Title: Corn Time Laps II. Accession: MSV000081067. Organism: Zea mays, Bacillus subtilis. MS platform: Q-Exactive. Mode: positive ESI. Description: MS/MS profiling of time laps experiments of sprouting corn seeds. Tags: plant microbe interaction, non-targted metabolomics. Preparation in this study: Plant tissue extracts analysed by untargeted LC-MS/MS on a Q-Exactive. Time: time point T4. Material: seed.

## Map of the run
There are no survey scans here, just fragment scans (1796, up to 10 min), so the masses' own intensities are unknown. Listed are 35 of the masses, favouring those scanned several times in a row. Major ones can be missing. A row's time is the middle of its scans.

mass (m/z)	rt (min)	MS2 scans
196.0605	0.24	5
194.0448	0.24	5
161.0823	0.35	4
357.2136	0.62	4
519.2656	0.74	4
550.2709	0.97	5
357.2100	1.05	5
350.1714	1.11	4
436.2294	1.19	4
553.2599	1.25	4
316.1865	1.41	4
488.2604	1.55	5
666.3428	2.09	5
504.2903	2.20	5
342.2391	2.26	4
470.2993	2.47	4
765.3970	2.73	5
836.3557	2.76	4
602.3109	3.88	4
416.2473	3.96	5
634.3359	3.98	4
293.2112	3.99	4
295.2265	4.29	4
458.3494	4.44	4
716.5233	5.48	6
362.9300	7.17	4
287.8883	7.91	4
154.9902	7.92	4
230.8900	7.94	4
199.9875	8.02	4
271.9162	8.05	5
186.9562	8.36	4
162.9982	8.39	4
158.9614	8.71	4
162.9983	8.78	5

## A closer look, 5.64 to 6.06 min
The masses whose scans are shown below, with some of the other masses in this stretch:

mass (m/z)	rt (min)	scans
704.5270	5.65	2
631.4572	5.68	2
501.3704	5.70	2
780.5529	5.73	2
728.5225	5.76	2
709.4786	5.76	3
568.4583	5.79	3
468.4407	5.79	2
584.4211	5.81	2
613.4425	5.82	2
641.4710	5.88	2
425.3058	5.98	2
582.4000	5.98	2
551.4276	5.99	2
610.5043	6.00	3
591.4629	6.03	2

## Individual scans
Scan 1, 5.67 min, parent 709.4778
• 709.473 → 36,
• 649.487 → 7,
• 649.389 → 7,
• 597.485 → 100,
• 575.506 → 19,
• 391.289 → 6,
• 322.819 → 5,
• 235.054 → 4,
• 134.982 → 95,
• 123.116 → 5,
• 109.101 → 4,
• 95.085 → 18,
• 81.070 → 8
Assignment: Fragment formulas: 575.506 C37H67O4+, 134.982 CH5NaO4P+, 95.085 C7H11+. Likely formula C38H71O8P ([M+Na]+, ion C38H71NaO8P+). (p = 0.98) Likely class: Glycerophospholipids.

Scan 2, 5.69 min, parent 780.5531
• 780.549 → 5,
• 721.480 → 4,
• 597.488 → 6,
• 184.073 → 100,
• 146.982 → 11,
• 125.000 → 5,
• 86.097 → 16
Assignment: Likely formula C44H78NO8P ([M+H]+, ion C44H79NO8P+). (p = 0.98) Likely class: Glycerophospholipids.

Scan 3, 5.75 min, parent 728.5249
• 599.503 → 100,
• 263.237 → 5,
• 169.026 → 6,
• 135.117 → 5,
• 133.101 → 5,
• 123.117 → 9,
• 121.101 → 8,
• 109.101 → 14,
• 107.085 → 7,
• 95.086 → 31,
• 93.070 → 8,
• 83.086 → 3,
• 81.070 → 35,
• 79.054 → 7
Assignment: Peaks explained: 599.503 C39H67O4+, 123.117 C9H15+, 109.101 C8H13+, 95.086 C7H11+, 93.070 C7H9+, 81.070 C6H9+. [M+NH4]+ of C40H71O8P; probably CCCCCC=CCC=CCCCCCCCC(=O)OCC(COP(=O)(O)OC)OC(=O)CCCCCCCC=CCC=CCCCCC or a near isomer. (p = 0.74) Likely class: Glycerophospholipids.

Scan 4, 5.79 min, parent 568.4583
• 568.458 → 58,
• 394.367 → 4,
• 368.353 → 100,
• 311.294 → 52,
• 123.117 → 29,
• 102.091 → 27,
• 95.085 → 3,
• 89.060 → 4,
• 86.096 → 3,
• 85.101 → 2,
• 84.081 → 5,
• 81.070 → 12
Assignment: Assigned product ions: 368.353 C23H46NO2+, 311.294 C20H39O2+, 123.117 C9H15+. Likely formula C33H61NO6 ([M+H]+, ion C33H62NO6+). (p = 0.97). Likely class: Fatty Acyls.
Candidates for C33H61NO6 [M+H]+, with the chance of each:
  CCCCCCCCCCCCCCCCCC(=O)OCCN1C(C)(C)CC(OC(=O)CCC(=O)O)CC1(C)C (in silico): 0.22
  other: 0.78

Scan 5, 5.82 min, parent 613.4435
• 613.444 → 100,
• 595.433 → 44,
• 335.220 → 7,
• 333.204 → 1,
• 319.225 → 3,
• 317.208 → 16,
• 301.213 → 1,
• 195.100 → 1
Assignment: Likely formula C36H62O6 ([M+Na]+, ion C36H62NaO6+). (p = 0.96) Likely class: Fatty Acyls.

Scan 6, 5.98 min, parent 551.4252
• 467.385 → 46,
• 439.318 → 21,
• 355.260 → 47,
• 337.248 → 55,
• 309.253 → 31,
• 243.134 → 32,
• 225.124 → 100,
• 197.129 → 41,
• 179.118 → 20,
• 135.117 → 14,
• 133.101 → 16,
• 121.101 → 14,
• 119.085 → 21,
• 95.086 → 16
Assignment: By mass alone: 135.117 C10H15+, 133.101 C10H13+, 121.101 C9H13+, 119.085 C9H11+, 95.086 C7H11+.

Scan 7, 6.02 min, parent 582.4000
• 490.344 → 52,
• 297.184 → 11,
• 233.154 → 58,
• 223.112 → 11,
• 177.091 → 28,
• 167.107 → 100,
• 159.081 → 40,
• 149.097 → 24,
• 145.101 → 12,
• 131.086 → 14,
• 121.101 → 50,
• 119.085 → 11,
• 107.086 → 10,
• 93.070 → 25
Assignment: By mass alone: 149.097 C10H13O+, 145.101 C11H13+, 131.086 C10H11+, 121.101 C9H13+, 93.070 C7H9+.

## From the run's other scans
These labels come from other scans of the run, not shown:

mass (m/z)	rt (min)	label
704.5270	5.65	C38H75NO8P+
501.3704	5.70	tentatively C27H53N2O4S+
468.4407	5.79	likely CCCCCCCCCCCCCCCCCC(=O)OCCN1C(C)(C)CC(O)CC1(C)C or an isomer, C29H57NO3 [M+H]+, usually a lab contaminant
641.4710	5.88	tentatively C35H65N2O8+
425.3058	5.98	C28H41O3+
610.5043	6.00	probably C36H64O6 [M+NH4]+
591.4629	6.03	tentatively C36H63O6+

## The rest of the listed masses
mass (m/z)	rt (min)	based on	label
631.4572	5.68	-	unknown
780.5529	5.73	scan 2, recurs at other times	probably C44H78NO8P [M+H]+ (perhaps background, or a peak's tail)
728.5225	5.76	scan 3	likely CCCCCC=CCC=CCCCCCCCC(=O)OCC(COP(=O)(O)OC)OC(=O)CCCCCCCC=CCC=CCCCCC or an isomer, C40H71O8P [M+NH4]+
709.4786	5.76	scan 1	probably C38H71O8P [M+Na]+
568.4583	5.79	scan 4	probably C33H61NO6 [M+H]+
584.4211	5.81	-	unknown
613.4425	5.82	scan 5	probably C36H62O6 [M+Na]+
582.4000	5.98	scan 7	unknown
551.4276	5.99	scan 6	unknown